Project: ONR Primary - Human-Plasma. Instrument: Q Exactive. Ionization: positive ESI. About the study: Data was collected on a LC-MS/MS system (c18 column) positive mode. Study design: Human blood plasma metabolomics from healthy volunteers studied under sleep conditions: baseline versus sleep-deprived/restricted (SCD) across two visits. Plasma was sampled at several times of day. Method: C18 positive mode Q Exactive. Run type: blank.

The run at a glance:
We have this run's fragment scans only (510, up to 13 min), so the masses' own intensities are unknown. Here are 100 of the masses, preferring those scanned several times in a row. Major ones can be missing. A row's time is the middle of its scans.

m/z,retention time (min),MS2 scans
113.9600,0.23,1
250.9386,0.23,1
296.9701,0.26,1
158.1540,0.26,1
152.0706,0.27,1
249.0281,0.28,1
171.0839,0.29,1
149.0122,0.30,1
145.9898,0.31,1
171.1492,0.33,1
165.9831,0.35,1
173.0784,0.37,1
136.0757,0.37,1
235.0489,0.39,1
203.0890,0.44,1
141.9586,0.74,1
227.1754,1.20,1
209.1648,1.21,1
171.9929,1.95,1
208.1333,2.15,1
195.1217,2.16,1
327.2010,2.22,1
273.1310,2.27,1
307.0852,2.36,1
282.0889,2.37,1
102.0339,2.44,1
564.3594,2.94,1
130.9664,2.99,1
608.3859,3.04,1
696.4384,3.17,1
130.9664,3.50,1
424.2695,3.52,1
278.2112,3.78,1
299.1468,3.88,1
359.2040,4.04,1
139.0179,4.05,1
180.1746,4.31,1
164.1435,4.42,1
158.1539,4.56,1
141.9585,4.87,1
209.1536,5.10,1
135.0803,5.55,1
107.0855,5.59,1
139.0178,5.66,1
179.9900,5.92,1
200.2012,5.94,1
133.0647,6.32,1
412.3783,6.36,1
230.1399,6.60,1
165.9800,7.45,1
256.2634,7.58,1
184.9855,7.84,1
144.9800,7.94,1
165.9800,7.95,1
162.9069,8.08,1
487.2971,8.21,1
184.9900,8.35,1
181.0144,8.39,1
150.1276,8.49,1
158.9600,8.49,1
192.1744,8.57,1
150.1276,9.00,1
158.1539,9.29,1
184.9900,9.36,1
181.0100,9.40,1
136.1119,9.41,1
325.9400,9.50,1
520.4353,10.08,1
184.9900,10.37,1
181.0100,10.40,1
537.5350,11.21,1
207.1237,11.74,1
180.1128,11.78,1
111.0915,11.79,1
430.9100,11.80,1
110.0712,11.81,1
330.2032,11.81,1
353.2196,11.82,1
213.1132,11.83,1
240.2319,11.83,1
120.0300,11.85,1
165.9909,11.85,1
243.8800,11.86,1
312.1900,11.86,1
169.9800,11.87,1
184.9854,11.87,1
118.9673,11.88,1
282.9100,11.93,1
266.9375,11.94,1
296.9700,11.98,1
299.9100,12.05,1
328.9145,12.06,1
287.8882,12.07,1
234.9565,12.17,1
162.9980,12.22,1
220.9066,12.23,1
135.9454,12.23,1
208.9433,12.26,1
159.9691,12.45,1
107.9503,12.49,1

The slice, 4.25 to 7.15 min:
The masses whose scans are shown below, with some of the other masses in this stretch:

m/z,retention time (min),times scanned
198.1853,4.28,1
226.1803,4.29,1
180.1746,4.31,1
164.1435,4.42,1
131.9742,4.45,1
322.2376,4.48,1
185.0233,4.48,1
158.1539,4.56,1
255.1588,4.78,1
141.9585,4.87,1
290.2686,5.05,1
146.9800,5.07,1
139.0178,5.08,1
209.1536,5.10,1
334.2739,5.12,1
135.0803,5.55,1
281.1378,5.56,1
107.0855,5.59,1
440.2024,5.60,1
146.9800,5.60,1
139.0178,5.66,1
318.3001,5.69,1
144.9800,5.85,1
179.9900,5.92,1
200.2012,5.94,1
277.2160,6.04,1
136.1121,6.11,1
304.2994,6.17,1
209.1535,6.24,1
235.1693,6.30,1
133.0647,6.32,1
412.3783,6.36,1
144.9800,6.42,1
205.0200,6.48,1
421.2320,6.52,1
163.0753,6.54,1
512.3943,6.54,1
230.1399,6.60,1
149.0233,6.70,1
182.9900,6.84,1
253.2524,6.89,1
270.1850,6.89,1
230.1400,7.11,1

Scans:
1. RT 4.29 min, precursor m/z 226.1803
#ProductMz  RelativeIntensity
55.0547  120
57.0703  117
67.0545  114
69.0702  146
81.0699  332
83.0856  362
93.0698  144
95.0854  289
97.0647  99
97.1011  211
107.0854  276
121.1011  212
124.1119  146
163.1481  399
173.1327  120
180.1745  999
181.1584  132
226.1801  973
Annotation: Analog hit: FA 13:1;O2 | [M+H-H2O]+ | delta -0.9840 | +HN -O. Ion formula C13H24NO2+. Reads as O replaced by NH (such as acid to amide). Treat the relationship as a lead only.
Peak assignments:
  55.0547 = C4H7+
  57.0703 = C4H9+
  67.0545 = C5H7+
  69.0702 = C5H9+
  81.0699 = C6H9+
  83.0856 = C6H11+
  93.0698 = C7H9+
  95.0854 = C7H11+
  97.0647 = C6H9O+
  97.1011 = C7H13+
  107.0854 = C8H11+
  121.1011 = C9H13+
  124.1119 = C8H14N+
  163.1481 = C12H19+ (CH5NO2 lost)
  180.1745 = C12H22N+ (CH2O2 lost)
  181.1584 = C12H21O+ (CH3NO lost)
  226.1801 = C13H24NO2+ (precursor)

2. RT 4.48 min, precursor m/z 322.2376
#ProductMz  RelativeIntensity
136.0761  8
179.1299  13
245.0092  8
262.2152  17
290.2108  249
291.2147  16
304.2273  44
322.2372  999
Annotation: Likely formula C19H31NO3 ([M+H]+, ion C19H32NO3+).
Peak assignments:
  290.2108 = C18H28NO2+ (CH4O lost)
  304.2273 = C19H30NO2+ (H2O lost)
  322.2372 = C19H32NO3+ (precursor)

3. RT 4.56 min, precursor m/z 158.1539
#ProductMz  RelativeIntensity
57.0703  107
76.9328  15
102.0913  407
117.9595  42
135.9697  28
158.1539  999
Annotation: Likely formula C9H19NO ([M+H]+, ion C9H20NO+).
Peak assignments:
  57.0703 = C4H9+
  102.0913 = C5H12NO+ (C4H8 lost)
  158.1539 = C9H20NO+ (precursor)

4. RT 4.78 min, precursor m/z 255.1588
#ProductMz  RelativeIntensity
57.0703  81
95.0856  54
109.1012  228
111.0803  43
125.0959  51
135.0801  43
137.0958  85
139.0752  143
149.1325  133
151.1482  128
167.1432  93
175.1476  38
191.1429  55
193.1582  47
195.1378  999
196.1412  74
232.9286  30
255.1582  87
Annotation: The ion is C14H23O4+.
Peak assignments:
  57.0703 = C4H9+
  95.0856 = C7H11+
  109.1012 = C8H13+
  111.0803 = C7H11O+
  125.0959 = C8H13O+
  135.0801 = C9H11O+
  137.0958 = C9H13O+
  139.0752 = C8H11O2+
  149.1325 = C11H17+
  151.1482 = C11H19+
  167.1432 = C11H19O+ (C3H4O3 lost)
  191.1429 = C13H19O+ (CH2O2 + H2O lost)
  193.1582 = C13H21O+ (CH2O3 lost)
  195.1378 = C12H19O2+ (C2H4O2 lost)
  255.1582 = C14H23O4+ (precursor)

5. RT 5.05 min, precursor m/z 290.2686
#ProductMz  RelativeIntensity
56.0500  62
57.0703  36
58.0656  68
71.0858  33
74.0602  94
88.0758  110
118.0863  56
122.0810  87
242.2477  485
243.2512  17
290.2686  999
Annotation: The ion is C16H36NO3+. Likely class: Organonitrogen compounds.
Peak assignments:
  56.0500 = C3H6N+
  57.0703 = C4H9+
  58.0656 = C3H8N+
  71.0858 = C5H11+
  74.0602 = C3H8NO+
  88.0758 = C4H10NO+
  118.0863 = C5H12NO2+
  122.0810 = C4H12NO3+
  242.2477 = C15H32NO+ (CH4O2 lost)
  290.2686 = C16H36NO3+ (precursor)

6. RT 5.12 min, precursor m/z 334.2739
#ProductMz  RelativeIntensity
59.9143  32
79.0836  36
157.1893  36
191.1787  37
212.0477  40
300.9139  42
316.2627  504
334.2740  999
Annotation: The ion is C21H36NO2+.
Structure candidates for C21H35NO2 [M+H]+, most likely first:
  Preubetain H, CC(O)CCCCCCCC1CC(O)C(Cc2ccccc2)N1C: 6%
  CC(O)C1CCC2C3CCC4N(C)C(=O)CCC4(C)C3CCC12C: 5%
  Preubetain I, CCC(O)CCCCCCC1CC(O)C(Cc2ccccc2)N1C: 3%
  not listed: 86%
Peak assignments:
  191.1787 = C14H23+
  316.2627 = C21H34NO+ (H2O lost)
  334.2740 = C21H36NO2+ (precursor)

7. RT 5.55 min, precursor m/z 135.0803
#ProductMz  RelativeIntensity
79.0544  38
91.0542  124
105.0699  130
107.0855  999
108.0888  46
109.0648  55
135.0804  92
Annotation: The ion is C9H11O+. Likely class: Benzene and substituted derivatives.
Peak assignments:
  91.0542 = C7H7+ (C2H4O lost)
  105.0699 = C8H9+ (CH2O lost)
  107.0855 = C8H11+ (CO lost)
  109.0648 = C7H9O+ (C2H2 lost)
  135.0804 = C9H11O+ (precursor)

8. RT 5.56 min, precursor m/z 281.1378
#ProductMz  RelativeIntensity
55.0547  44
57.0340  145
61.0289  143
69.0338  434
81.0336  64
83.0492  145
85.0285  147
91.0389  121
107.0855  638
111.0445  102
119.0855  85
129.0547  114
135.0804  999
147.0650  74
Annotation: The ion is C15H21O5+.
Structure candidates for C15H22O6 [M+H-H2O]+, most likely first:
  Cc1ccc(C2OC(CO)C(O)C(C(O)CO)O2)cc1C: 27%
  Cc1ccc(C2OCC(O)C(C(O)C(O)CO)O2)cc1C: 9%
  Cc1ccc(C2OCC(O)C(C(O)C(O)CO)O2)c(C)c1: 7%
  not listed: 57%
Peak assignments:
  55.0547 = C4H7+
  57.0340 = C3H5O+
  61.0289 = C2H5O2+
  69.0338 = C4H5O+
  81.0336 = C5H5O+
  83.0492 = C5H7O+
  85.0285 = C4H5O2+
  91.0389 = C3H7O3+
  107.0855 = C8H11+
  111.0445 = C6H7O2+
  119.0855 = C9H11+
  129.0547 = C6H9O3+
  135.0804 = C9H11O+
  147.0650 = C6H11O4+

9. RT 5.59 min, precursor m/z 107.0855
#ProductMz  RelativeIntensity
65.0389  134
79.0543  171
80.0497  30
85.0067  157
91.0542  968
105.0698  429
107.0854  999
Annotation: The ion is C8H11+.
Peak assignments:
  65.0389 = C5H5+ (C3H6 lost)
  79.0543 = C6H7+ (C2H4 lost)
  91.0542 = C7H7+ (CH4 lost)
  107.0854 = C8H11+ (precursor)

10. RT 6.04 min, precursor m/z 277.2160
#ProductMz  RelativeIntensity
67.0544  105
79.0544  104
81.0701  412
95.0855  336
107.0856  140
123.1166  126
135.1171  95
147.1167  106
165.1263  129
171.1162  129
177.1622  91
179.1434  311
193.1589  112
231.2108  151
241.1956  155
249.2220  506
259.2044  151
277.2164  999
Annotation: The ion is C18H29O2+.
Peak assignments:
  67.0544 = C5H7+
  79.0544 = C6H7+
  81.0701 = C6H9+
  95.0855 = C7H11+
  107.0856 = C8H11+
  123.1166 = C9H15+
  135.1171 = C10H15+
  147.1167 = C11H15+
  165.1263 = C11H17O+
  179.1434 = C12H19O+ (C6H10O lost)
  193.1589 = C13H21O+ (C5H8O lost)
  231.2108 = C17H27+ (CH2O2 lost)
  241.1956 = C18H25+ (2 H2O lost)
  249.2220 = C17H29O+ (CO lost)
  259.2044 = C18H27O+ (H2O lost)
  277.2164 = C18H29O2+ (precursor)

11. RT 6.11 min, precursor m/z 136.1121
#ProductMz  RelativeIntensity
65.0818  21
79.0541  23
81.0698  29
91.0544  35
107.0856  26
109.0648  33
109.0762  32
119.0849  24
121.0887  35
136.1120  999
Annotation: The ion is C9H14N+.
Peak assignments:
  79.0541 = C6H7+ (C3H7N lost)
  81.0698 = C6H9+ (C3H5N lost)
  91.0544 = C7H7+ (C2H7N lost)
  107.0856 = C8H11+ (CH3N lost)
  119.0849 = C9H11+ (NH3 lost)
  121.0887 = C8H11N+•
  136.1120 = C9H14N+ (precursor)

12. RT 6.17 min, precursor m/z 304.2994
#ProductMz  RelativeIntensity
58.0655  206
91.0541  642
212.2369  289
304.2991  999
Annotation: The ion is C21H38N+.
Peak assignments:
  58.0655 = C3H8N+
  91.0541 = C7H7+
  212.2369 = C14H30N+ (C7H8 lost)
  304.2991 = C21H38N+ (precursor)

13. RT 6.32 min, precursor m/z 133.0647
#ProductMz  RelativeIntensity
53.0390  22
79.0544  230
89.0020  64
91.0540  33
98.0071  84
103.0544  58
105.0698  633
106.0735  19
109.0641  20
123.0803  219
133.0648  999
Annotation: The ion is C9H9O+.
Peak assignments:
  79.0544 = C6H7+ (C3H2O lost)
  91.0540 = C7H7+ (C2H2O lost)
  103.0544 = C8H7+ (CH2O lost)
  105.0698 = C8H9+ (CO lost)
  133.0648 = C9H9O+ (precursor)

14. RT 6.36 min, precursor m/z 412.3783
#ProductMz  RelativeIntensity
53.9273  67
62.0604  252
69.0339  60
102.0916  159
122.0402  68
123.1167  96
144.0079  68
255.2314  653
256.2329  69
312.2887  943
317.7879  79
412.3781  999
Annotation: Likely formula C25H49NO3 ([M+H]+, ion C25H50NO3+).
Structure candidates for C25H49NO3 [M+H]+, most likely first:
  CCCCCCCCCCCCCC(=O)OCCN1C(C)(C)CC(O)CC1(C)C (in silico): 18%
  not listed: 82%
Peak assignments:
  62.0604 = C2H8NO+
  69.0339 = C4H5O+
  102.0916 = C5H12NO+
  123.1167 = C9H15+
  255.2314 = C16H31O2+
  312.2887 = C19H38NO2+
  412.3781 = C25H50NO3+ (precursor)

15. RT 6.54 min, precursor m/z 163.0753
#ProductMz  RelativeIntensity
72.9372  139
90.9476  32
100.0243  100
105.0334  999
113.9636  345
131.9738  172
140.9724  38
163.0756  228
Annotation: The ion is C10H11O2+.
Peak assignments:
  105.0334 = C7H5O+ (C3H6O lost)
  163.0756 = C10H11O2+ (precursor)

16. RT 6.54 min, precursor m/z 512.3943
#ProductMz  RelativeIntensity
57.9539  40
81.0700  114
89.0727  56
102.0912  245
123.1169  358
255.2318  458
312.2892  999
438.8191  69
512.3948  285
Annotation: Best ion formula, uncertain: C29H54NO6+.
Peak assignments:
  81.0700 = C6H9+
  102.0912 = C5H12NO+
  123.1169 = C9H15+
  255.2318 = C16H31O2+
  312.2892 = C19H38NO2+
  512.3948 = C29H54NO6+ (precursor)

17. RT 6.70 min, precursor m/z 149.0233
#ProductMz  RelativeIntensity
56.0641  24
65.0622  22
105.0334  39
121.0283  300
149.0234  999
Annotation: The ion is C8H5O3+.
Peak assignments:
  105.0334 = C7H5O+ (CO2 lost)
  121.0283 = C7H5O2+ (CO lost)
  149.0234 = C8H5O3+ (precursor)

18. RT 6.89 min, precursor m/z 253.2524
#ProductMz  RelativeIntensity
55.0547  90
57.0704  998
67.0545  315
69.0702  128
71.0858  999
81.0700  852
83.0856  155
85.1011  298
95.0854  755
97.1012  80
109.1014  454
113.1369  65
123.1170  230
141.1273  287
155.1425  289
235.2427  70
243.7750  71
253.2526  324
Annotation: The ion is C17H33O+.
Peak assignments:
  55.0547 = C4H7+
  57.0704 = C4H9+
  67.0545 = C5H7+
  69.0702 = C5H9+
  71.0858 = C5H11+
  81.0700 = C6H9+
  83.0856 = C6H11+
  85.1011 = C6H13+
  95.0854 = C7H11+
  97.1012 = C7H13+
  109.1014 = C8H13+
  123.1170 = C9H15+
  141.1273 = C9H17O+
  155.1425 = C10H19O+ (C7H14 lost)
  235.2427 = C17H31+ (H2O lost)
  253.2526 = C17H33O+ (precursor)

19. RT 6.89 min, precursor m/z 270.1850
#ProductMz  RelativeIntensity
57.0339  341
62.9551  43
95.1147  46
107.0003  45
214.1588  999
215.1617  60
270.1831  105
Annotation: Likely formula C18H23NO ([M+H]+, ion C18H24NO+).
Peak assignments:
  57.0339 = C3H5O+
  214.1588 = C15H20N+ (C3H4O lost)
  270.1831 = C18H24NO+ (precursor)

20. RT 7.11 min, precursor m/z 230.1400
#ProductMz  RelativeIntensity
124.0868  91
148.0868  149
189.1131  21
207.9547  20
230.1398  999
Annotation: The ion is C12H16N5+.
Peak assignments:
  124.0868 = C6H10N3+
  148.0868 = C8H10N3+ (C4H6N2 lost)
  189.1131 = C10H13N4+ (C2H3N lost)
  230.1398 = C12H16N5+ (precursor)

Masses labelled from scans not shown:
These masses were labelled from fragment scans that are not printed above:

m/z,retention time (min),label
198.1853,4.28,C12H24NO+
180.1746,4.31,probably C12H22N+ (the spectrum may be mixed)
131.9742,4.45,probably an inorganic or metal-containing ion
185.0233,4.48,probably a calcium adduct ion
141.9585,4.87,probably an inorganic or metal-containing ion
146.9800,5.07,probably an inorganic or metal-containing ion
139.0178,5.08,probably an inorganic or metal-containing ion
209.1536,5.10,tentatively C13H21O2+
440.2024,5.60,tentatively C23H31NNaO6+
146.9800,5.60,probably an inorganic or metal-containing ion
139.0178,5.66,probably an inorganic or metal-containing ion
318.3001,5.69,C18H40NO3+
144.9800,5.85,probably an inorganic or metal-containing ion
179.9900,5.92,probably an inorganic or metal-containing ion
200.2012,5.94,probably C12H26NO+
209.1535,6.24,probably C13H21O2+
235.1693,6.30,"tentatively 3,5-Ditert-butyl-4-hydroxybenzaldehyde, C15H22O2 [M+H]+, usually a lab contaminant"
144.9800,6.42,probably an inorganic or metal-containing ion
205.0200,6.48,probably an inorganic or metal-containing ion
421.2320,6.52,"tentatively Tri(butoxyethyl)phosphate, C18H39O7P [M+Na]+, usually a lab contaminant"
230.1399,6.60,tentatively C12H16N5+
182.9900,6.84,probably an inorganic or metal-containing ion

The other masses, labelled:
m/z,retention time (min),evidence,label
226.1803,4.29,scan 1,C13H24NO2+
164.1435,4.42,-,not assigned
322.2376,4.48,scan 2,probably C19H31NO3 [M+H]+
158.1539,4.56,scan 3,probably C9H19NO [M+H]+
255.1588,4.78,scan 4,C14H23O4+
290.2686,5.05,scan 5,C16H36NO3+
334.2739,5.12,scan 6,C21H36NO2+
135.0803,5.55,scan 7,C9H11O+
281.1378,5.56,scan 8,C15H21O5+
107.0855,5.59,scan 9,C8H11+
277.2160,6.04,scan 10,C18H29O2+
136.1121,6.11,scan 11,C9H14N+
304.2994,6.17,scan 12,C21H38N+
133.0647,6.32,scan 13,C9H9O+
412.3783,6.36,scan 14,probably C25H49NO3 [M+H]+
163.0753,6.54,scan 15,C10H11O2+
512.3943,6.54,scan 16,tentatively C29H54NO6+
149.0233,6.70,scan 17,C8H5O3+
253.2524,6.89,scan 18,C17H33O+
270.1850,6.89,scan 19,probably C18H23NO [M+H]+
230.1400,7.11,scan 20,C12H16N5+